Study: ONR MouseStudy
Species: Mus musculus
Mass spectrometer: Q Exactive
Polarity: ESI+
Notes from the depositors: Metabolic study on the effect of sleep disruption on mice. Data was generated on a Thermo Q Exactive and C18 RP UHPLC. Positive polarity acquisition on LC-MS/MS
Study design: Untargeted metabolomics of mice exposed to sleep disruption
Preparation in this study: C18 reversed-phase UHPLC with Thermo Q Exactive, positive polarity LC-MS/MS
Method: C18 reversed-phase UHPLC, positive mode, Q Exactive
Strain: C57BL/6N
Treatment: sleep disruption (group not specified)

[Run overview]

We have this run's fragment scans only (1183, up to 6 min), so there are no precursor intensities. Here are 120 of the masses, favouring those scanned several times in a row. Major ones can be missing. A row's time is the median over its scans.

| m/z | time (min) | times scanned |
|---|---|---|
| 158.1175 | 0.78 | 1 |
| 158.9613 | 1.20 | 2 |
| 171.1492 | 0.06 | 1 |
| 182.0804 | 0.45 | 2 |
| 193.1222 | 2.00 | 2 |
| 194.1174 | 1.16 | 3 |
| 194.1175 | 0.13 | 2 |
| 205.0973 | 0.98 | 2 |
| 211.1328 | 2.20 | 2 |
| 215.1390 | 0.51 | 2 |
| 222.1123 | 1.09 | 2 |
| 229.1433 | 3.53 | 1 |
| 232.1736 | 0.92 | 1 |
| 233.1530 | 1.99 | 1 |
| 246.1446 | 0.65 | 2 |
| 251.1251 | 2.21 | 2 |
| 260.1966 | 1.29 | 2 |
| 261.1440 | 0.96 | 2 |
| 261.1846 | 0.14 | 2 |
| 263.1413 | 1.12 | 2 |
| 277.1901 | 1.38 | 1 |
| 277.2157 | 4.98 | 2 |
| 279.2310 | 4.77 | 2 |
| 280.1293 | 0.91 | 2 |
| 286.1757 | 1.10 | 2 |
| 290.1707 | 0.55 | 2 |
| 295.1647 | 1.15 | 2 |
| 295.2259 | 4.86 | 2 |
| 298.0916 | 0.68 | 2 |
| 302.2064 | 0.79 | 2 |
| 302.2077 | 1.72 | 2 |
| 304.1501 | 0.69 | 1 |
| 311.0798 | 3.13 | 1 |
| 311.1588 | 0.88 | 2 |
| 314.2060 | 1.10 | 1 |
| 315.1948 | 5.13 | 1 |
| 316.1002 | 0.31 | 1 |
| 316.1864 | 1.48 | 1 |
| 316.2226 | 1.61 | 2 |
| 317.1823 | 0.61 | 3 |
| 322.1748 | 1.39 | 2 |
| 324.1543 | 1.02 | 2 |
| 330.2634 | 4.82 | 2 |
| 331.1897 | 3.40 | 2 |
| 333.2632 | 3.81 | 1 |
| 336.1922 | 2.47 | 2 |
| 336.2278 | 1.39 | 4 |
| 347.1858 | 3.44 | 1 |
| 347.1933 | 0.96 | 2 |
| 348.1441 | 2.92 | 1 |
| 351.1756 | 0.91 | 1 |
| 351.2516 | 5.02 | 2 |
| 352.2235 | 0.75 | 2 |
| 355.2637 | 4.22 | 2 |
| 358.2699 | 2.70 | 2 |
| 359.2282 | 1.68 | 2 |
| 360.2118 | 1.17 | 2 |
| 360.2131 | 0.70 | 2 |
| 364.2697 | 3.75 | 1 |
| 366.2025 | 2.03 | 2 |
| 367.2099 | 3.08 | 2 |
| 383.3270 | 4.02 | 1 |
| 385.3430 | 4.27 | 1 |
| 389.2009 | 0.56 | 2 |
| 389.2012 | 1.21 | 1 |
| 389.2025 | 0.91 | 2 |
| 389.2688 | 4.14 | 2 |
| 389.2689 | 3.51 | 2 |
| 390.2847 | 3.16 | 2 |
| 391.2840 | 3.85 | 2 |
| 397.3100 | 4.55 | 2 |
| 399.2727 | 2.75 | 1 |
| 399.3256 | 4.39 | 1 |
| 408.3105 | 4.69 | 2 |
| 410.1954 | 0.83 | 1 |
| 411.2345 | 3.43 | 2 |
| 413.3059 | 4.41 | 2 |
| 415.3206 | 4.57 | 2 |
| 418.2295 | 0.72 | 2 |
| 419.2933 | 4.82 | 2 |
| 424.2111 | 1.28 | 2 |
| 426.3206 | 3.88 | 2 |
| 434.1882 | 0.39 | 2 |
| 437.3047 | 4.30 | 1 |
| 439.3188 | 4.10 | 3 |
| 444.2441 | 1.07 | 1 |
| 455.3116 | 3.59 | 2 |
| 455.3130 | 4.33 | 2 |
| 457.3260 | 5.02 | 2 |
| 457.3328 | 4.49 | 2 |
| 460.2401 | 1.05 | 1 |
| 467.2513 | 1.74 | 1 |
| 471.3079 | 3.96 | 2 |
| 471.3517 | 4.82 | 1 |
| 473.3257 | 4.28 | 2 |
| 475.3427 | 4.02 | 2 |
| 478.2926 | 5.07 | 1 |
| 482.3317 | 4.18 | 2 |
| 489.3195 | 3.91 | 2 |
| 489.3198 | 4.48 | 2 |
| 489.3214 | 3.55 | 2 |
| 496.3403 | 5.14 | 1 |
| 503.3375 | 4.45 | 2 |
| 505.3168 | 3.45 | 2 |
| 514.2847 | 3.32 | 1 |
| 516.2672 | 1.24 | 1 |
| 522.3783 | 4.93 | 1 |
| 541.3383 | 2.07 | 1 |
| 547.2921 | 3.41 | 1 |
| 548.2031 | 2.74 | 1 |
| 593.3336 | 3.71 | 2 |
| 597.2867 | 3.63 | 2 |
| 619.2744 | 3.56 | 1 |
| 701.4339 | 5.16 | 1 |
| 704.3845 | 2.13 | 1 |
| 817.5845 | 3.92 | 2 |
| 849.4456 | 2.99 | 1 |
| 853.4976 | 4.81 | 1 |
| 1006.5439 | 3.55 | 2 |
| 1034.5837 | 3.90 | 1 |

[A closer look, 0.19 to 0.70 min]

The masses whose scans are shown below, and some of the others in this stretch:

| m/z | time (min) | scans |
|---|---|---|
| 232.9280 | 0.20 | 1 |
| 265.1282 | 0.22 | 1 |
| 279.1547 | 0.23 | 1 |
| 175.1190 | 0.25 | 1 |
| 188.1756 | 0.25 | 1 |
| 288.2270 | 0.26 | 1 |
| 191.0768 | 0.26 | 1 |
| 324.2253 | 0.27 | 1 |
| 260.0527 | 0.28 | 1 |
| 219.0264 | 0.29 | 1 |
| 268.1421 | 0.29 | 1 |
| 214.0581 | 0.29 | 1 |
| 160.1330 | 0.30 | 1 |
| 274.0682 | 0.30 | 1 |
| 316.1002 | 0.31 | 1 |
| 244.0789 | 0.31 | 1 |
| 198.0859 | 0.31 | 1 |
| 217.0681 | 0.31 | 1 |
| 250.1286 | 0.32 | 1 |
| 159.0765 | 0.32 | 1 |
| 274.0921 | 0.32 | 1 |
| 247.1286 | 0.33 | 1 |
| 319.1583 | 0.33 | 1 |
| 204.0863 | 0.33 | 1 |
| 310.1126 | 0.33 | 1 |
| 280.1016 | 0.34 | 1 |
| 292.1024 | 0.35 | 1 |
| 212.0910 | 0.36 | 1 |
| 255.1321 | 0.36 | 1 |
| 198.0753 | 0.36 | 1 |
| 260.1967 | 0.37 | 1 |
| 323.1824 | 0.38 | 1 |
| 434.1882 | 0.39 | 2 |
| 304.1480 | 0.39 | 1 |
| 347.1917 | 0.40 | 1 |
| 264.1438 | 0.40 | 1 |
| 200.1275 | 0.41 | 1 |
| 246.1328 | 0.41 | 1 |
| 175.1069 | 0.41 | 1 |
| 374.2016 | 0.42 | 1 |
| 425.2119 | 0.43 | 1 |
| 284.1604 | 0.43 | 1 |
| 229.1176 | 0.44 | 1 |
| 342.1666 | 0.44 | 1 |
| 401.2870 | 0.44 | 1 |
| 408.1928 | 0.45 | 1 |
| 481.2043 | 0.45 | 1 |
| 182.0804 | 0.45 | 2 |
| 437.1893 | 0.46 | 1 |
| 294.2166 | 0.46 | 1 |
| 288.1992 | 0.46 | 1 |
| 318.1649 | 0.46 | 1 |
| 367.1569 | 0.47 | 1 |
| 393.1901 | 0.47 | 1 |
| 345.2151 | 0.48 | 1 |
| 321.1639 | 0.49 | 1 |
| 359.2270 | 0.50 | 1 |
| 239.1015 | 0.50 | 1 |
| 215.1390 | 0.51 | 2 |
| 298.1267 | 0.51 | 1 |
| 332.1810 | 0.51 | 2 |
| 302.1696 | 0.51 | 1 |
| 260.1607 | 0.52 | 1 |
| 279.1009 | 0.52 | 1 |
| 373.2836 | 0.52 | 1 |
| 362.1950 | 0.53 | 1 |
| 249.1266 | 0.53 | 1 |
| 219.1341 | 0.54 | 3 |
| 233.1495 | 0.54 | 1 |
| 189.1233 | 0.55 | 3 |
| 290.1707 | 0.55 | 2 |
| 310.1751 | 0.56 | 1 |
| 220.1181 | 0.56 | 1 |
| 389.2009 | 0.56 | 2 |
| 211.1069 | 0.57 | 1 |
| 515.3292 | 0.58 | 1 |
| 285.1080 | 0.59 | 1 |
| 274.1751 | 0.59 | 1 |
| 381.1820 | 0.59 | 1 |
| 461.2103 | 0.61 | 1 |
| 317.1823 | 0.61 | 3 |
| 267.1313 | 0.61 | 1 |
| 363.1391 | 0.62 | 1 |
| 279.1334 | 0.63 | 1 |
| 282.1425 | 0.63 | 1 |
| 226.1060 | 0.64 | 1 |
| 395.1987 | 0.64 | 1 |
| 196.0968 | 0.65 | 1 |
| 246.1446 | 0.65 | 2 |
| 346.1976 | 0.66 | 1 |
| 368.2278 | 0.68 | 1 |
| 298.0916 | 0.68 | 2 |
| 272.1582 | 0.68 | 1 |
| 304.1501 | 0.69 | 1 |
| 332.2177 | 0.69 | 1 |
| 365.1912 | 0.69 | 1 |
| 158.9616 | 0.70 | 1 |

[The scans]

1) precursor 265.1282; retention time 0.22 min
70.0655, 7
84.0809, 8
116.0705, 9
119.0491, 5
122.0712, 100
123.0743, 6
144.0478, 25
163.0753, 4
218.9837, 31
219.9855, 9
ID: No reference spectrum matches. Formula: undetermined. Low-mass fragments fit 116.0705 C5H10NO2+, 84.0809 C5H10N+, 70.0655 C4H8N+.

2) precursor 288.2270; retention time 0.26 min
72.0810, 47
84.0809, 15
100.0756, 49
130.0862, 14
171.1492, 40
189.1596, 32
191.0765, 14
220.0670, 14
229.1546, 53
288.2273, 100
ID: Tentative composition C14H30N3O3+. (p = 0.58).
Assigned peaks: 72.0810 C4H10N+; 84.0809 C5H10N+; 100.0756 C5H10NO+; 130.0862 C6H12NO2+; 171.1492 C9H19N2O+; 189.1596 C9H21N2O2+ (C5H9NO lost); 229.1546 C11H21N2O3+ (C3H9N lost); 288.2273 C14H30N3O3+ precursor

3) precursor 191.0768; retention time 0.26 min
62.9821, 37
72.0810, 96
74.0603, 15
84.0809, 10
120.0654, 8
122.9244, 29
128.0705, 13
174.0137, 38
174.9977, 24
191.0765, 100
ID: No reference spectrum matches. Formula: undetermined. Low-mass fragments fit 120.0654 C4H10NO3+.

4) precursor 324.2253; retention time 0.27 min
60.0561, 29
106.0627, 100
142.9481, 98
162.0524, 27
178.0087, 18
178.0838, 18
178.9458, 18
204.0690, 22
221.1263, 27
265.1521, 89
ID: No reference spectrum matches. Formula: undetermined. Neutral losses: C3H9N to 265.1521.

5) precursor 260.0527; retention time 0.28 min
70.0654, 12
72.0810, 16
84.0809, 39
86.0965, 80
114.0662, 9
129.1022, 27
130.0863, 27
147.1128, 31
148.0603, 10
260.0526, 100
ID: [M+K]+ of C8H15NO6; a weak lead is N-acetylglucosamine, CC(=O)NC1C(O)OC(CO)C(O)C1O or something close to it. This ion alone may not settle the call. (p = 0.58).
Assigned peaks: 70.0654 C4H8N+; 72.0810 C4H10N+; 84.0809 C5H10N+; 86.0965 C5H12N+; 130.0863 C6H12NO2+; 148.0603 C5H10NO4+; 260.0526 C8H15KNO6+ precursor

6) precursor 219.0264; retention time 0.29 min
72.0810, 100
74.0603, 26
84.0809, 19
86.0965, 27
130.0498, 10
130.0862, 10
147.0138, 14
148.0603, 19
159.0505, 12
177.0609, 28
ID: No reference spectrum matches. Formula: undetermined. Low-mass fragments fit 130.0498 C5H8NO3+, 74.0603 C3H8NO+.

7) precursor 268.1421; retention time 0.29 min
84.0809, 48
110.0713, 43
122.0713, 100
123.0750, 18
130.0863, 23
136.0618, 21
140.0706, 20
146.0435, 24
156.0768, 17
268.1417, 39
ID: Tentative composition C11H18N5O3+. A better scan would help confirm this. (p = 0.78).
Assigned peaks: 84.0809 C5H10N+; 110.0713 C5H8N3+; 122.0713 C6H8N3+; 130.0863 C6H12NO2+; 136.0618 C5H6N5+; 140.0706 C7H10NO2+; 156.0768 C6H10N3O2+; 268.1417 C11H18N5O3+ precursor

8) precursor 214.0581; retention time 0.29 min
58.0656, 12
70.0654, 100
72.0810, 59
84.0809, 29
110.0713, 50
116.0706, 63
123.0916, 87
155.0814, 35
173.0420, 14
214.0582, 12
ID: C6H13KN3O3+; most likely C6H13N3O3 as [M+K]+. No structure assigned. (p = 0.71).
Chance of each structure for C6H13N3O3 [M+K]+: Citrulline, NC(=O)NCCCC(N)C(=O)O, p=27%; none of these, p=73%
Assigned peaks: 58.0656 C3H8N+; 70.0654 C4H8N+; 72.0810 C4H10N+; 84.0809 C5H10N+; 110.0713 C5H8N3+; 116.0706 C5H10NO2+ (CH3KN2O lost); 214.0582 C6H13KN3O3+ precursor

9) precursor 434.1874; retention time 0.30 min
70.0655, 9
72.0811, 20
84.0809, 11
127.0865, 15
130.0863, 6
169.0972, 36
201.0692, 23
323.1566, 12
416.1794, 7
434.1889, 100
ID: C17H32N5O4S2+; most likely C17H31N5O4S2 as [M+H]+. No structure assigned. (p = 0.85).
Assigned peaks: 70.0655 C4H8N+; 72.0811 C4H10N+; 84.0809 C5H10N+; 127.0865 C6H11N2O+; 130.0863 C6H12NO2+; 169.0972 C8H13N2O2+; 323.1566 C12H27N4O2S2+; 416.1794 C17H30N5O3S2+ (H2O lost); 434.1889 C17H32N5O4S2+ precursor

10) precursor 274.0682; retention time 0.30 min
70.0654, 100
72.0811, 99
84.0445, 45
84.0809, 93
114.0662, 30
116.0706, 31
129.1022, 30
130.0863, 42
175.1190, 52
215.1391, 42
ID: Tentative composition C9H17KNO6+. This ion alone may not settle the call. (p = 0.59).
Assigned peaks: 70.0654 C4H8N+; 72.0811 C4H10N+; 84.0445 C4H6NO+; 84.0809 C5H10N+; 116.0706 C5H10NO2+; 130.0863 C6H12NO2+

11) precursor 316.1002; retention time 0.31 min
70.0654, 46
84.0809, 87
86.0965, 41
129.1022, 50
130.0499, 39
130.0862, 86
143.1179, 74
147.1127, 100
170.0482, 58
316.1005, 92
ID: Tentative composition C11H19NNaO8+. This spectrum alone may not be enough to confirm it. (p = 0.57).
Chance of each structure for C11H19NO8 [M+Na]+: N-Acetylmuramic Acid, CC(=O)NC1C(O)OC(CO)C(O)C1OC(C)C(=O)O, p=24%; none of these, p=76%
Assigned peaks: 70.0654 C4H8N+; 84.0809 C5H10N+; 86.0965 C5H12N+; 130.0499 C5H8NO3+; 130.0862 C6H12NO2+; 316.1005 C11H19NNaO8+ precursor

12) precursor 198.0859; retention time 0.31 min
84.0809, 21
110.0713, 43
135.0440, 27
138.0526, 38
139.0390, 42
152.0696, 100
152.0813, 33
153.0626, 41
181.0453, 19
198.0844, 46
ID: Composition C6H13N3NaO3+; not identified further.

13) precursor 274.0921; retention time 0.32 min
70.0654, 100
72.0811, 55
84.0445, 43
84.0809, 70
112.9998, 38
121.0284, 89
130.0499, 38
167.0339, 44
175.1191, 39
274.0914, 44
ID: [M+H-2H2O]+ of C11H19NO9; a weak lead is N-acetylneuraminate, CC(=O)NC1C(O)CC(O)(C(=O)O)OC1C(O)C(O)CO or something close to it. (p = 0.61).
Chance of each structure: N-acetylneuraminate, CC(=O)NC1C(O)CC(O)(C(=O)O)OC1C(O)C(O)CO as [M+H-2H2O]+, p=47%; 5-N-Acetyl-2-deoxy-2,3-didehydro-neuraminic acid, CC(=O)NC1C(O)C=C(C(=O)O)OC1C(O)C(O)CO as [M+H-H2O]+, p=21%; N-acetyl-2,7-anhydro-alpha-neuraminic acid, CC(=O)NC1C(O)CC2(C(=O)O)OC(C(O)CO)C1O2 as [M+H-H2O]+, p=4%; Aceneuramic acid, CC(=O)NC(C(O)CC(=O)C(=O)O)C(O)C(O)C(O)CO as [M+H-2H2O]+, p=4%; CC(=O)NC1C2CC(O)(OC1C(O)C(O)CO)C(=O)O2 as [M+H-H2O]+, p=3%; none of these, p=21%
Assigned peaks: 70.0654 C4H8N+; 72.0811 C4H10N+; 84.0445 C4H6NO+; 84.0809 C5H10N+; 121.0284 C7H5O2+; 130.0499 C5H8NO3+; 167.0339 C8H7O4+; 274.0914 C11H16NO7+ precursor

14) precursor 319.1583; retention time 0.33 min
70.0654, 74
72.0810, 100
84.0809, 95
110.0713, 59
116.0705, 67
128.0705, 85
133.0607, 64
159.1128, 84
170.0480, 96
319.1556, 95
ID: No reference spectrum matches. Formula: undetermined. Low-mass fragments fit 116.0705 C5H10NO2+, 84.0809 C5H10N+, 72.0810 C4H10N+, 70.0654 C4H8N+.

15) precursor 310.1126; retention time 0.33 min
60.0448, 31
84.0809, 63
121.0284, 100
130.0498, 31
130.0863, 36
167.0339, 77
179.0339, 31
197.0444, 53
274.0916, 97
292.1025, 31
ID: Comes out with scan 13, and together they fit one molecule, C11H19NO9, as [M+H-2H2O]+ there and [M+H]+ here. [M+H]+ of C11H19NO9; best candidate, uncertain: N-acetylneuraminate, CC(=O)NC1C(O)CC(O)(C(=O)O)OC1C(O)C(O)CO. (p = 0.66). Class: Organooxygen compounds.
Chance of each structure for C11H19NO9 [M+H]+: N-acetylneuraminate, CC(=O)NC1C(O)CC(O)(C(=O)O)OC1C(O)C(O)CO, p=66%; Aceneuramic acid, CC(=O)NC(C(O)CC(=O)C(=O)O)C(O)C(O)C(O)CO, p=6%; none of these, p=28%
Assigned peaks: 60.0448 C2H6NO+; 84.0809 C5H10N+; 121.0284 C7H5O2+; 130.0498 C5H8NO3+; 130.0863 C6H12NO2+; 167.0339 C8H7O4+; 179.0339 C9H7O4+; 197.0444 C9H9O5+; 274.0916 C11H16NO7+ (2 H2O lost); 292.1025 C11H18NO8+ (H2O lost)

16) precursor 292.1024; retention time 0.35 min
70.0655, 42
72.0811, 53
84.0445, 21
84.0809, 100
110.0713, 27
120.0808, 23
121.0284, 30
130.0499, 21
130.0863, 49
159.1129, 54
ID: Elutes with scan 13, and the two masses fit one molecule, C11H19NO9, as [M+H-2H2O]+ there and [M+H-H2O]+ here. That would make the ion C11H18NO8+.
Chance of each structure: 5-N-Acetyl-2-deoxy-2,3-didehydro-neuraminic acid, CC(=O)NC1C(O)C=C(C(=O)O)OC1C(O)C(O)CO as [M+H]+, p=27%; N-acetylneuraminate, CC(=O)NC1C(O)CC(O)(C(=O)O)OC1C(O)C(O)CO as [M+H-H2O]+, p=8%; CC(=O)NC1C2CC(O)(OC1C(O)C(O)CO)C(=O)O2 as [M+H]+, p=6%; CC(=O)NC1C(CC(=O)C(=O)O)OC(CO)C(O)C1O as [M+H]+, p=3%; CC(=O)NC1C=C(C(=O)O)OC(C(O)C(O)CO)C1O as [M+H]+, p=3%; none of these, p=53%
Assigned peaks: 70.0655 C4H8N+; 72.0811 C4H10N+; 84.0445 C4H6NO+; 84.0809 C5H10N+; 120.0808 C8H10N+; 121.0284 C7H5O2+; 130.0499 C5H8NO3+; 130.0863 C6H12NO2+

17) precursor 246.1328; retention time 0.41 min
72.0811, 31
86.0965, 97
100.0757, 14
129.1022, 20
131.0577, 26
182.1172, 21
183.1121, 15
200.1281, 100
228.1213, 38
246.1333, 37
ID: Composition C11H20NO5+; not identified further. (p = 0.95).
Assigned peaks: 72.0811 C4H10N+; 86.0965 C5H12N+; 100.0757 C5H10NO+; 182.1172 C10H16NO2+ (CH2O2 + H2O lost); 200.1281 C10H18NO3+ (CH2O2 lost); 246.1333 C11H20NO5+ precursor

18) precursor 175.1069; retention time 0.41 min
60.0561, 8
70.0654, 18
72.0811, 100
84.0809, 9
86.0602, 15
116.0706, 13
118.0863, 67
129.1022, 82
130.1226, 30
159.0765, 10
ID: [M+H]+ of C7H14N2O3. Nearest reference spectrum Gly-Val, CC(C)C(NC(=O)CN)C(=O)O; the fit is partial, so an isomer is as likely.
Assigned peaks: 70.0654 C4H8N+; 72.0811 C4H10N+; 84.0809 C5H10N+ (C2H5NO3 lost); 116.0706 C5H10NO2+ (C2H5NO lost); 118.0863 C5H12NO2+ (C2H3NO lost); 129.1022 C6H13N2O+ (CH2O2 lost); 159.0765 C6H11N2O3+ (CH4 lost)

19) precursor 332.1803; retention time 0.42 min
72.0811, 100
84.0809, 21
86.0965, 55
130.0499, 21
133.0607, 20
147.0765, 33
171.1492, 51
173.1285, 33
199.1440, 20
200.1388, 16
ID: C14H26N3O6+; most likely C14H25N3O6 as [M+H]+. No structure assigned. (p = 0.98).
Chance of each structure for C14H25N3O6 [M+H]+: Val-Val-Asp, CC(C)C(N)C(=O)NC(C(=O)NC(CC(=O)O)C(=O)O)C(C)C, p=16%; none of these, p=84%
Assigned peaks: 72.0811 C4H10N+; 84.0809 C5H10N+; 86.0965 C5H12N+; 130.0499 C5H8NO3+; 133.0607 C4H9N2O3+; 147.0765 C5H11N2O3+; 171.1492 C9H19N2O+; 173.1285 C8H17N2O2+; 199.1440 C10H19N2O2+; 200.1388 C9H18N3O2+

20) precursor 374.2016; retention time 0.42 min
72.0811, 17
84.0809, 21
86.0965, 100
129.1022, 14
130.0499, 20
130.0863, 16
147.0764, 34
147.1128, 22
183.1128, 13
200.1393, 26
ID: C15H28N5O6+; most likely C15H27N5O6 as [M+H]+. No structure assigned. (p = 0.98).
Assigned peaks: 72.0811 C4H10N+; 84.0809 C5H10N+; 86.0965 C5H12N+; 129.1022 C6H13N2O+; 130.0499 C5H8NO3+; 130.0863 C6H12NO2+; 147.0764 C5H11N2O3+; 147.1128 C6H15N2O2+; 183.1128 C9H15N2O2+; 200.1393 C9H18N3O2+

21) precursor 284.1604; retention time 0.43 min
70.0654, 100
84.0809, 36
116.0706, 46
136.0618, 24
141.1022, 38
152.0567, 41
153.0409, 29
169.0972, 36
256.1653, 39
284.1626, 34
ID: [M+H]+ of C13H21N3O4; a weak lead is Pro-Ala-Pro, CC(NC(=O)C1CCCN1)C(=O)N1CCCC1C(=O)O or something close to it. (p = 0.52).
Assigned peaks: 70.0654 C4H8N+; 84.0809 C5H10N+; 116.0706 C5H10NO2+; 141.1022 C7H13N2O+; 169.0972 C8H13N2O2+; 256.1653 C12H22N3O3+ (CO lost); 284.1626 C13H22N3O4+ precursor

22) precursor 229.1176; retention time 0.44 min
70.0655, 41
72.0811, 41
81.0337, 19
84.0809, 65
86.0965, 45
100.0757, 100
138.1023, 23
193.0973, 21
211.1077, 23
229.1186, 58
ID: Composition C10H17N2O4+; not identified further. (p = 1.00).
Chance of each structure for C10H16N2O4 [M+H]+: Pyroglutamylvaline, CC(C)C(NC(=O)C1CCC(=O)N1)C(=O)O, p=18%; 3-(3,6-dioxo-5-propan-2-ylpiperazin-2-yl)propanoic acid, CC(C)C1NC(=O)C(CCC(=O)O)NC1=O, p=3%; none of these, p=79%
Assigned peaks: 70.0655 C4H8N+; 72.0811 C4H10N+; 81.0337 C5H5O+; 84.0809 C5H10N+; 86.0965 C5H12N+; 100.0757 C5H10NO+; 193.0973 C10H13N2O2+ (2 H2O lost); 211.1077 C10H15N2O3+ (H2O lost); 229.1186 C10H17N2O4+ precursor

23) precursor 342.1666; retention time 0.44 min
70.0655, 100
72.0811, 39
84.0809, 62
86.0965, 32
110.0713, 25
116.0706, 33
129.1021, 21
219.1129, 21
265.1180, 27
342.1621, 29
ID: C15H24N3O6+; most likely C15H23N3O6 as [M+H]+. No structure assigned. (p = 0.99).
Chance of each structure for C15H23N3O6 [M+H]+: Glu-Pro-Pro, NC(CCC(=O)O)C(=O)N1CCCC1C(=O)N1CCCC1C(=O)O, p=10%; none of these, p=90%
Assigned peaks: 70.0655 C4H8N+; 72.0811 C4H10N+; 84.0809 C5H10N+; 86.0965 C5H12N+; 110.0713 C5H8N3+; 116.0706 C5H10NO2+; 129.1021 C6H13N2O+; 219.1129 C12H15N2O2+; 265.1180 C13H17N2O4+ (C2H7NO2 lost); 342.1621 C15H24N3O6+ precursor

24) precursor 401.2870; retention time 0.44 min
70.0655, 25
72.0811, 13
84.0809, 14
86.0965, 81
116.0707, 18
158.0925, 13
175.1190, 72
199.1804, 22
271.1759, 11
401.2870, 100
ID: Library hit: leucylisoleucylarginine; C18H36N6O4; [M+H]+; CCC(C)C(NC(=O)C(N)CC(C)C)C(=O)NC(CCCN=C(N)N)C(=O)O. Ambiguous: leucylleucylarginine (CC(C)CC(N)C(=O)NC(CC(C)C)C(=O)NC(CCCN=C(N)N)C(=O)O) fits too.
Assigned peaks: 70.0655 C4H8N+; 72.0811 C4H10N+; 84.0809 C5H10N+; 86.0965 C5H12N+; 116.0707 C5H10NO2+; 158.0925 C6H12N3O2+; 175.1190 C6H15N4O2+; 199.1804 C11H23N2O+; 271.1759 C12H23N4O3+; 401.2870 C18H37N6O4+ precursor

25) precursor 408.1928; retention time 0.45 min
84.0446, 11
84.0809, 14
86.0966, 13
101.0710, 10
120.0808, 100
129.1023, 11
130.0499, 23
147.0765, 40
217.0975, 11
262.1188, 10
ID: Formula only (level 4): C20H26FN3O5, [M+H]+.
Assigned peaks: 84.0446 C4H6NO+; 84.0809 C5H10N+; 86.0966 C5H12N+; 101.0710 C4H9N2O+; 120.0808 C8H10N+; 129.1023 C6H13N2O+; 130.0499 C5H8NO3+; 147.0765 C5H11N2O3+

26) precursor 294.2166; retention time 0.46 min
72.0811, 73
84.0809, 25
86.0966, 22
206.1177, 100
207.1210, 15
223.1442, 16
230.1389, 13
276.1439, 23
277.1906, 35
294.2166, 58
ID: C16H28N3O2+; most likely C16H27N3O2 as [M+H]+. No structure assigned. (p = 0.91).
Chance of each structure for C16H27N3O2 [M+H]+: NCCCCNCCCNC(=O)CCc1ccc(O)cc1 (in silico), p=17%; NCCCNCCCCNC(=O)CCc1ccc(O)cc1 (in silico), p=5%; none of these, p=78%
Assigned peaks: 72.0811 C4H10N+; 84.0809 C5H10N+; 86.0966 C5H12N+; 206.1177 C12H16NO2+ (C4H12N2 lost); 223.1442 C12H19N2O2+ (C4H9N lost); 277.1906 C16H25N2O2+ (NH3 lost); 294.2166 C16H28N3O2+ precursor

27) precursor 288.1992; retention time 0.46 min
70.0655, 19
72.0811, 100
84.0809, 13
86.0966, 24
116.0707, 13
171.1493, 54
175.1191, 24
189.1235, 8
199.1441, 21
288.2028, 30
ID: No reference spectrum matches. Formula: undetermined. Low-mass fragments fit 116.0707 C5H10NO2+, 86.0966 C5H12N+, 84.0809 C5H10N+, 72.0811 C4H10N+, 70.0655 C4H8N+.

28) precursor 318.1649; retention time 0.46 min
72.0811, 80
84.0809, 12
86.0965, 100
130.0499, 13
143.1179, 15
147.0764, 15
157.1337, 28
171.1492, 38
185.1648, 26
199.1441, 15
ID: C13H24N3O6+; most likely C13H23N3O6 as [M+H]+. No structure assigned. (p = 0.97).
Chance of each structure for C13H23N3O6 [M+H]+: Ala-Val-Glu, CC(N)C(=O)NC(C(=O)NC(CCC(=O)O)C(=O)O)C(C)C, p=9%; Val-Ala-Glu, CC(NC(=O)C(N)C(C)C)C(=O)NC(CCC(=O)O)C(=O)O, p=7%; Gly-Ile-Glu, CCC(C)C(NC(=O)CN)C(=O)NC(CCC(=O)O)C(=O)O, p=3%; none of these, p=81%
Assigned peaks: 72.0811 C4H10N+; 84.0809 C5H10N+; 86.0965 C5H12N+; 130.0499 C5H8NO3+; 143.1179 C7H15N2O+; 147.0764 C5H11N2O3+; 157.1337 C8H17N2O+; 171.1492 C9H19N2O+; 185.1648 C10H21N2O+; 199.1441 C10H19N2O2+

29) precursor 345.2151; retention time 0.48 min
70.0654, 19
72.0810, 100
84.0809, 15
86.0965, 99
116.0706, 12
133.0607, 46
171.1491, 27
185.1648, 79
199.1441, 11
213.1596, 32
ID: C15H29N4O5+; most likely C15H28N4O5 as [M+H]+. No structure assigned. (p = 0.96).
Chance of each structure for C15H28N4O5 [M+H]+: Val-Leu-Asn, CC(C)CC(NC(=O)C(N)C(C)C)C(=O)NC(CC(N)=O)C(=O)O, p=21%; Val-Ile-Asn, CCC(C)C(NC(=O)C(N)C(C)C)C(=O)NC(CC(N)=O)C(=O)O, p=8%; none of these, p=71%
Assigned peaks: 70.0654 C4H8N+; 72.0810 C4H10N+; 84.0809 C5H10N+; 86.0965 C5H12N+; 116.0706 C5H10NO2+; 133.0607 C4H9N2O3+; 171.1491 C9H19N2O+; 185.1648 C10H21N2O+; 199.1441 C10H19N2O2+; 213.1596 C11H21N2O2+

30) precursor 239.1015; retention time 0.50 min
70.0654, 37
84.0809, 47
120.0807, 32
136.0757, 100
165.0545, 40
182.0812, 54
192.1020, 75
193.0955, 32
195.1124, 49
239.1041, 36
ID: [M+H]+ of C11H14N2O4; probably Gly-Tyr, NCC(=O)NC(Cc1ccc(O)cc1)C(=O)O or a near isomer. (p = 0.80).
Assigned peaks: 70.0654 C4H8N+; 84.0809 C5H10N+; 120.0807 C8H10N+; 136.0757 C8H10NO+; 165.0545 C9H9O3+ (C2H6N2O lost); 182.0812 C9H12NO3+ (C2H3NO lost); 195.1124 C10H15N2O2+ (CO2 lost); 239.1041 C11H15N2O4+ precursor

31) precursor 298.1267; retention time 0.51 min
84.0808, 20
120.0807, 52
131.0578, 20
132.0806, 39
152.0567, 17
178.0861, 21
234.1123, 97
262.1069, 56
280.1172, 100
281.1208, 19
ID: C14H20NO6+; most likely C14H19NO6 as [M+H]+. No structure assigned. (p = 0.95). Class: Carboxylic acids and derivatives.
Chance of each structure for C14H19NO6 [M+H]+: O=C(O)C(Cc1ccccc1)NCC1(O)OCC(O)C1O, p=24%; O=C(O)C(Cc1ccccc1)NCC(=O)C(O)C(O)CO, p=19%; none of these, p=57%
Assigned peaks: 84.0808 C5H10N+; 120.0807 C8H10N+; 132.0806 C9H10N+; 178.0861 C10H12NO2+; 234.1123 C13H16NO3+ (CH2O2 + H2O lost); 262.1069 C14H16NO4+ (2 H2O lost); 280.1172 C14H18NO5+ (H2O lost)

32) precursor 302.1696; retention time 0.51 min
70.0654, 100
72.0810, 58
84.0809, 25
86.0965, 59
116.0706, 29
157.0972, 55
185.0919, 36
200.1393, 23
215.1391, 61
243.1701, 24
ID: C13H24N3O5+; most likely C13H23N3O5 as [M+H]+. No structure assigned. (p = 0.97).
Assigned peaks: 70.0654 C4H8N+; 72.0810 C4H10N+; 84.0809 C5H10N+; 86.0965 C5H12N+; 116.0706 C5H10NO2+; 157.0972 C7H13N2O2+; 185.0919 C8H13N2O3+; 200.1393 C9H18N3O2+; 215.1391 C10H19N2O3+ (C3H5NO2 lost); 243.1701 C12H23N2O3+ (CHNO2 lost)

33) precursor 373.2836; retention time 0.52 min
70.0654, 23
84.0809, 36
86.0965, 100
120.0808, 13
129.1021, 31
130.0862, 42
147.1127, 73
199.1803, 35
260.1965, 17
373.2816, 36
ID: isoleucylisoleucyllysine, CCC(C)C(N)C(=O)NC(C(=O)NC(CCCCN)C(=O)O)C(C)CC or a close isomer (C18H36N4O4, [M+H]+). (p = 0.96).
Assigned peaks: 70.0654 C4H8N+; 84.0809 C5H10N+; 86.0965 C5H12N+; 120.0808 C8H10N+; 129.1021 C6H13N2O+; 130.0862 C6H12NO2+; 147.1127 C6H15N2O2+; 199.1803 C11H23N2O+; 260.1965 C12H26N3O3+; 373.2816 C18H37N4O4+ precursor

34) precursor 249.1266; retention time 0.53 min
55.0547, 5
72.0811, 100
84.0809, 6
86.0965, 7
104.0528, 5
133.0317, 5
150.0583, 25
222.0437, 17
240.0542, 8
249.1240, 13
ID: C10H20N2O3S, [M+H]+: CSCCC(NC(=O)C(N)C(C)C)C(=O)O or an isomer (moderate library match).
Assigned peaks: 55.0547 C4H7+; 72.0811 C4H10N+; 84.0809 C5H10N+; 86.0965 C5H12N+; 104.0528 C4H10NS+; 133.0317 C5H9O2S+; 150.0583 C5H12NO2S+ (C5H9NO lost); 249.1240 C10H21N2O3S+ precursor

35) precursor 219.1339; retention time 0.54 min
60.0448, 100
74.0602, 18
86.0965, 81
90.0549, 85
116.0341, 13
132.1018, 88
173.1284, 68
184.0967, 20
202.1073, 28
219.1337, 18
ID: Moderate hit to Serylleucine, CC(C)CC(NC(=O)C(N)CO)C(=O)O; C9H18N2O4 as [M+H]+. The formula is firmer than the structure. The isomer Ser-Ile (CCC(C)C(NC(=O)C(N)CO)C(=O)O) fits about as well.
Assigned peaks: 60.0448 C2H6NO+; 86.0965 C5H12N+; 90.0549 C3H8NO2+; 132.1018 C6H14NO2+ (C3H5NO2 lost); 173.1284 C8H17N2O2+ (CH2O2 lost); 184.0967 C9H14NO3+ (H2O + NH3 lost); 202.1073 C9H16NO4+ (NH3 lost); 219.1337 C9H19N2O4+ precursor

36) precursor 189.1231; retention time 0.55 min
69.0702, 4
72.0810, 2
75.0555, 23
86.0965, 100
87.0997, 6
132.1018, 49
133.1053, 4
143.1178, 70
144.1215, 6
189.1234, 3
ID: C8H17N2O3+; most likely C8H16N2O3 as [M+H]+. No structure assigned. (p = 0.97).
Chance of each structure for C8H16N2O3 [M+H]+: Gly-Ile, CCC(C)C(NC(=O)CN)C(=O)O, p=15%; Gly-Leu, CC(C)CC(NC(=O)CN)C(=O)O, p=12%; none of these, p=73%
Assigned peaks: 75.0555 C2H7N2O+; 86.0965 C5H12N+; 132.1018 C6H14NO2+ (C2H3NO lost); 143.1178 C7H15N2O+ (CH2O2 lost); 189.1234 C8H17N2O3+ precursor

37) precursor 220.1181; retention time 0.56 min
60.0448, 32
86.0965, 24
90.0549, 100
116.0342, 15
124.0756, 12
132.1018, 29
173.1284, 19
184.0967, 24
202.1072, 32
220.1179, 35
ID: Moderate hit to pantothenic acid, CC(C)(CO)C(O)C(=O)NCCC(=O)O; C9H17NO5 as [M+H]+. The formula is firmer than the structure.
Assigned peaks: 86.0965 C5H12N+; 90.0549 C3H8NO2+; 116.0342 C4H6NO3+; 124.0756 C7H10NO+; 184.0967 C9H14NO3+ (2 H2O lost); 202.1072 C9H16NO4+ (H2O lost); 220.1179 C9H18NO5+ precursor

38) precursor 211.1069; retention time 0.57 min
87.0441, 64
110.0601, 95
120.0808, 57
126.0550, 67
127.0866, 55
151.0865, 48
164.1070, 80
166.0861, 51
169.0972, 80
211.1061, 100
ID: Appears at about the same time as scan 36, and the two masses fit one molecule, C8H16N2O3, as [M+H]+ there and [M+Na]+ here. From this scan alone: C10H15N2O3+; most likely C10H14N2O3 as [M+H]+. No structure assigned. (p = 0.76).
Assigned peaks: 87.0441 C4H7O2+; 110.0601 C6H8NO+; 120.0808 C8H10N+ (C2H5NO3 lost); 126.0550 C6H8NO2+ (C4H7NO lost); 127.0866 C6H11N2O+ (C4H4O2 lost); 151.0865 C8H11N2O+ (C2H4O2 lost); 166.0861 C9H12NO2+ (CH3NO lost); 169.0972 C8H13N2O2+ (C2H2O lost); 211.1061 C10H15N2O3+ precursor

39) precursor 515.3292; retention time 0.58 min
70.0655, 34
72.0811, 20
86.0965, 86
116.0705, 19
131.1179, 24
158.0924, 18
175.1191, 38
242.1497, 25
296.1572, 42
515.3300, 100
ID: Tentative composition C22H43N8O6+. (p = 0.71).
Assigned peaks: 70.0655 C4H8N+; 72.0811 C4H10N+; 86.0965 C5H12N+; 116.0705 C5H10NO2+; 131.1179 C6H15N2O+; 158.0924 C6H12N3O2+; 175.1191 C6H15N4O2+; 242.1497 C11H20N3O3+; 296.1572 C9H22N5O6+; 515.3300 C22H43N8O6+ precursor

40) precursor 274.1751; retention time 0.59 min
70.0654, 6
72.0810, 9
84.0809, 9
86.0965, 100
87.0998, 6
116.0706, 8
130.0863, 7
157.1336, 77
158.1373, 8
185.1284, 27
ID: C12H24N3O4+; most likely C12H23N3O4 as [M+H]+. No structure assigned. (p = 0.98).
Chance of each structure for C12H23N3O4 [M+H]+: Ile-Ala-Ala, CCC(C)C(N)C(=O)NC(C)C(=O)NC(C)C(=O)O, p=15%; Leu-Ala-Ala, CC(C)CC(N)C(=O)NC(C)C(=O)NC(C)C(=O)O, p=11%; none of these, p=74%
Assigned peaks: 70.0654 C4H8N+; 72.0810 C4H10N+; 84.0809 C5H10N+; 86.0965 C5H12N+; 116.0706 C5H10NO2+; 130.0863 C6H12NO2+; 157.1336 C8H17N2O+; 185.1284 C9H17N2O2+ (C3H7NO2 lost)

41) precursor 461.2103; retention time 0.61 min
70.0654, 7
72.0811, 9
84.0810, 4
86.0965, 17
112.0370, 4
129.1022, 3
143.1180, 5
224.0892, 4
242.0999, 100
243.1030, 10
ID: Comes out with scan 37, and the two masses fit one molecule, C9H17NO5, as [M+H]+ there and [2M+Na]+ here. So this ion is probably C18H34N2NaO10+.
Assigned peaks: 70.0654 C4H8N+; 72.0811 C4H10N+; 86.0965 C5H12N+; 112.0370 C3H7NNaO2+; 143.1180 C7H15N2O+; 242.0999 C9H17NNaO5+

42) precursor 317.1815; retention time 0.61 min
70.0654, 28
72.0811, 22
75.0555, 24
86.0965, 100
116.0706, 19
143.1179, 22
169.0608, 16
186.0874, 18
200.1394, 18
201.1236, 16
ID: C13H25N4O5+; most likely C13H24N4O5 as [M+H]+. No structure assigned. (p = 0.94).
Chance of each structure for C13H24N4O5 [M+H]+: Ile-Asn-Ala, CCC(C)C(N)C(=O)NC(CC(N)=O)C(=O)NC(C)C(=O)O, p=16%; Leu-Asn-Ala, CC(C)CC(N)C(=O)NC(CC(N)=O)C(=O)NC(C)C(=O)O, p=6%; Gly-Gln-Ile, CCC(C)C(NC(=O)C(CCC(N)=O)NC(=O)CN)C(=O)O, p=3%; none of these, p=75%
Assigned peaks: 70.0654 C4H8N+; 72.0811 C4H10N+; 75.0555 C2H7N2O+; 86.0965 C5H12N+; 116.0706 C5H10NO2+; 143.1179 C7H15N2O+; 169.0608 C7H9N2O3+; 186.0874 C7H12N3O3+; 200.1394 C9H18N3O2+; 201.1236 C9H17N2O3+

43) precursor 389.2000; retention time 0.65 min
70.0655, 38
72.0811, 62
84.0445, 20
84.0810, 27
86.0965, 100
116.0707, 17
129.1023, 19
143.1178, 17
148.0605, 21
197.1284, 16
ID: C16H29N4O7+; most likely C16H28N4O7 as [M+H]+. No structure assigned. (p = 0.94).
Chance of each structure for C16H28N4O7 [M+H]+: Gln-Glu-Ile, CCC(C)C(NC(=O)C(CCC(=O)O)NC(=O)C(N)CCC(N)=O)C(=O)O, p=6%; Glu-Gln-Ile, CCC(C)C(NC(=O)C(CCC(N)=O)NC(=O)C(N)CCC(=O)O)C(=O)O, p=4%; none of these, p=90%
Assigned peaks: 70.0655 C4H8N+; 72.0811 C4H10N+; 84.0445 C4H6NO+; 84.0810 C5H10N+; 86.0965 C5H12N+; 116.0707 C5H10NO2+; 129.1023 C6H13N2O+; 143.1178 C7H15N2O+; 148.0605 C5H10NO4+; 197.1284 C10H17N2O2+

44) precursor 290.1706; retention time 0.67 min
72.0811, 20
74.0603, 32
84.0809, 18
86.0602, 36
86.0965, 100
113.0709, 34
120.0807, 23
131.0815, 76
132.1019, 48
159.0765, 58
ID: C12H24N3O5+; most likely C12H23N3O5 as [M+H]+. No structure assigned. (p = 0.95).
Chance of each structure for C12H23N3O5 [M+H]+: Thr-Gly-Leu, CC(C)CC(NC(=O)CNC(=O)C(N)C(C)O)C(=O)O, p=29%; Thr-Gly-Ile, CCC(C)C(NC(=O)CNC(=O)C(N)C(C)O)C(=O)O, p=13%; none of these, p=58%
Assigned peaks: 72.0811 C4H10N+; 74.0603 C3H8NO+; 84.0809 C5H10N+; 86.0602 C4H8NO+; 86.0965 C5H12N+; 113.0709 C5H9N2O+; 120.0807 C8H10N+; 131.0815 C5H11N2O2+; 132.1019 C6H14NO2+; 159.0765 C6H11N2O3+

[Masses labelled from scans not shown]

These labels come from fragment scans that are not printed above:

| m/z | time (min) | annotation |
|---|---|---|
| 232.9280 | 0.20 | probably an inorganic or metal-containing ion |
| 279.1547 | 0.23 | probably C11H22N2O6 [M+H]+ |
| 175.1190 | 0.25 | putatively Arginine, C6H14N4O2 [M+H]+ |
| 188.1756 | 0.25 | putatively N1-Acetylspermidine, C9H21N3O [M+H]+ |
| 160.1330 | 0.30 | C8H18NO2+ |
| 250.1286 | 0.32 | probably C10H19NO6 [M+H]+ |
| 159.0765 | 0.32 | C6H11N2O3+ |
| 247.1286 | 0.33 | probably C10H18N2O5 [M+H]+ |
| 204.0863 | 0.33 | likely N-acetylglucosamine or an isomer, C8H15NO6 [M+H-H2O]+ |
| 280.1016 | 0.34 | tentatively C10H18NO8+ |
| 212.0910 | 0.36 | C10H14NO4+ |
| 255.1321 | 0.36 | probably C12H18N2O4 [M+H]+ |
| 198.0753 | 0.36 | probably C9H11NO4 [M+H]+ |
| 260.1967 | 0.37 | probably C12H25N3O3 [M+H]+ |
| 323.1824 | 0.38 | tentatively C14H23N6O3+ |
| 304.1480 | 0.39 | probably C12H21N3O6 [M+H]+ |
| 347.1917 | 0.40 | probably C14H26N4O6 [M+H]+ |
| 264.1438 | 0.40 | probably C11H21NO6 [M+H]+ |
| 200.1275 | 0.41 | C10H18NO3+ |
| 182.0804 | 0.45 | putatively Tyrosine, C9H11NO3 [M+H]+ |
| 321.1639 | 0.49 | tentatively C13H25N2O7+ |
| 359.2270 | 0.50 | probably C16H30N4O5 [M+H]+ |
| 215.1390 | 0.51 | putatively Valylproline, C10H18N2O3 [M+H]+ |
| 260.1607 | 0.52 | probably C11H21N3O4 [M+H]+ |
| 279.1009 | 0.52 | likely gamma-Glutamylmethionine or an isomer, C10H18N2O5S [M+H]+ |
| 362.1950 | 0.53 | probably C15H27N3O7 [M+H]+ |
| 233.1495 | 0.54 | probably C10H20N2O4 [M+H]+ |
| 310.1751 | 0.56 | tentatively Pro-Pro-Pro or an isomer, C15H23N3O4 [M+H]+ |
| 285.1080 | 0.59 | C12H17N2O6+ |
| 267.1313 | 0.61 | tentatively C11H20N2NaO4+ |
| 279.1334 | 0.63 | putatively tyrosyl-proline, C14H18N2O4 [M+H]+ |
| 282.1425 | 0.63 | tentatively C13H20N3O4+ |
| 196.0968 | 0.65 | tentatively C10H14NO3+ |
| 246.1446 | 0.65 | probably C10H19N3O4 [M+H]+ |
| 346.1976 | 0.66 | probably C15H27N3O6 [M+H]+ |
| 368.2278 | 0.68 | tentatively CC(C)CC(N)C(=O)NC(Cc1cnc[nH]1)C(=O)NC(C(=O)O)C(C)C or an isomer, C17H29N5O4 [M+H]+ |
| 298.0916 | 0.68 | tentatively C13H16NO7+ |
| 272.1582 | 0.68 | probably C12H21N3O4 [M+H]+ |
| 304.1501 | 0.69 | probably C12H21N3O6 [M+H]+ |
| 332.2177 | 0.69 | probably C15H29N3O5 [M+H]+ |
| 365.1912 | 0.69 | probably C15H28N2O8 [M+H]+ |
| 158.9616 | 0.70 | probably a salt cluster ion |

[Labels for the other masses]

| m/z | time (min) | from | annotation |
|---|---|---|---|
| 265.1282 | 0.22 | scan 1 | not assigned |
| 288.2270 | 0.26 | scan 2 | tentatively C14H30N3O3+ |
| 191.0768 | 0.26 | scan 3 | not assigned |
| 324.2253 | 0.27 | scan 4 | not assigned |
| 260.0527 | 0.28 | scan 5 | tentatively N-acetylglucosamine or an isomer, C8H15NO6 [M+K]+ |
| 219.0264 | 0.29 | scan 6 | not assigned |
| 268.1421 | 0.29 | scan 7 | tentatively C11H18N5O3+ |
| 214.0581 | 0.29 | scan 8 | probably C6H13N3O3 [M+K]+ |
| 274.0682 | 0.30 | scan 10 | tentatively C9H17KNO6+ |
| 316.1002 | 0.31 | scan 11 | tentatively C11H19NNaO8+ |
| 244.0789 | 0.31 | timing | probably [M+Na]+ of the molecule that gives 260.0527 (tentatively N-acetylglucosamine or an isomer) |
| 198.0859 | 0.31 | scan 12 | probably C6H13N3NaO3+ |
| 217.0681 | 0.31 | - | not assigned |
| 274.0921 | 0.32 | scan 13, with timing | probably [M+H-2H2O]+ of the molecule that gives 310.1126 (tentatively N-acetylneuraminate) |
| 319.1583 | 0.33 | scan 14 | not assigned |
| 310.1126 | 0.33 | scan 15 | tentatively N-acetylneuraminate, C11H19NO9 [M+H]+ |
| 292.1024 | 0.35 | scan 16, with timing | probably [M+H-H2O]+ of the molecule that gives 310.1126 (tentatively N-acetylneuraminate) |
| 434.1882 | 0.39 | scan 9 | probably C17H31N5O4S2 [M+H]+ |
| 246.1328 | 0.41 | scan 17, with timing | probably [M+H-H2O]+ of the molecule that gives 264.1438 (C11H21NO6) |
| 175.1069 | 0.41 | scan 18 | tentatively Gly-Val or an isomer, C7H14N2O3 [M+H]+ |
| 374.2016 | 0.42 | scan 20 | probably C15H27N5O6 [M+H]+ |
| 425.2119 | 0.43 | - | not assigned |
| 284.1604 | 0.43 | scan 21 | tentatively Pro-Ala-Pro or an isomer, C13H21N3O4 [M+H]+ |
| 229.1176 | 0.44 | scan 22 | C10H17N2O4+ |
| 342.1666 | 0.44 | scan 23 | probably C15H23N3O6 [M+H]+ |
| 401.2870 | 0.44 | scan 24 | putatively leucylisoleucylarginine or an isomer, C18H36N6O4 [M+H]+ |
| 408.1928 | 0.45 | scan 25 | probably C20H26FN3O5 [M+H]+ |
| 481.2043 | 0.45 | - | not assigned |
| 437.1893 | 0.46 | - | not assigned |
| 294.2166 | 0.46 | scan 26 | probably C16H27N3O2 [M+H]+ |
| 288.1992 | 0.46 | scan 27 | not assigned |
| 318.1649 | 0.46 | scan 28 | probably C13H23N3O6 [M+H]+ |
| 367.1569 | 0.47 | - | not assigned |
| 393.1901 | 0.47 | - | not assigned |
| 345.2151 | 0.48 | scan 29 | probably C15H28N4O5 [M+H]+ |
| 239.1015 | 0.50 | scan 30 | likely Gly-Tyr or an isomer, C11H14N2O4 [M+H]+ |
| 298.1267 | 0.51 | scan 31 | probably C14H19NO6 [M+H]+ |
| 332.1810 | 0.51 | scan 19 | probably C14H25N3O6 [M+H]+ |
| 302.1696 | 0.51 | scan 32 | probably C13H23N3O5 [M+H]+ |
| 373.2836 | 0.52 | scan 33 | isoleucylisoleucyllysine or an isomer, C18H36N4O4 [M+H]+ |
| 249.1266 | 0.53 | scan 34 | tentatively CSCCC(NC(=O)C(N)C(C)C)C(=O)O or an isomer, C10H20N2O3S [M+H]+ |
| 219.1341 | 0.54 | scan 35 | tentatively Serylleucine or an isomer, C9H18N2O4 [M+H]+ |
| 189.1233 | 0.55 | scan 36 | probably C8H16N2O3 [M+H]+ |
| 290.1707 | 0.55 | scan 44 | probably C12H23N3O5 [M+H]+ |
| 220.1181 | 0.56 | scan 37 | tentatively pantothenic acid or an isomer, C9H17NO5 [M+H]+ |
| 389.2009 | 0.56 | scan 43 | probably C16H28N4O7 [M+H]+ |
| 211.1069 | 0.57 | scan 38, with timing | probably C10H14N2O3 [M+H]+, though it may just be [M+Na]+ of the molecule that gives 189.1233 (C8H16N2O3) |
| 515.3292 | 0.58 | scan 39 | tentatively C22H43N8O6+ |
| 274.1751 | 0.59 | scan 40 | probably C12H23N3O4 [M+H]+ |
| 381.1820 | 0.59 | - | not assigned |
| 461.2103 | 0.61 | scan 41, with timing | probably [2M+Na]+ of the molecule that gives 220.1181 (tentatively pantothenic acid or an isomer) |
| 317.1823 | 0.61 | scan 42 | probably C13H24N4O5 [M+H]+ |
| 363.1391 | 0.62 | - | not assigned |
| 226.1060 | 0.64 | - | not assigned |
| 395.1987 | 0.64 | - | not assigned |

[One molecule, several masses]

- At 0.28 min, 2 masses probably come from one molecule, tentatively N-acetylglucosamine or an isomer (C8H15NO6): 260.0527 [M+K]+ and 244.0789 [M+Na]+.
- At 0.33 min, 3 masses probably come from one molecule, tentatively N-acetylneuraminate (C11H19NO9): 310.1126 [M+H]+, 292.1024 [M+H-H2O]+ and 274.0921 [M+H-2H2O]+.
- At 0.40 min, 2 masses probably come from one molecule, C11H21NO6: 264.1438 [M+H]+ and 246.1328 [M+H-H2O]+.
- At 0.56 min, 2 masses probably come from one molecule, tentatively pantothenic acid or an isomer (C9H17NO5): 220.1181 [M+H]+ and 461.2103 [2M+Na]+.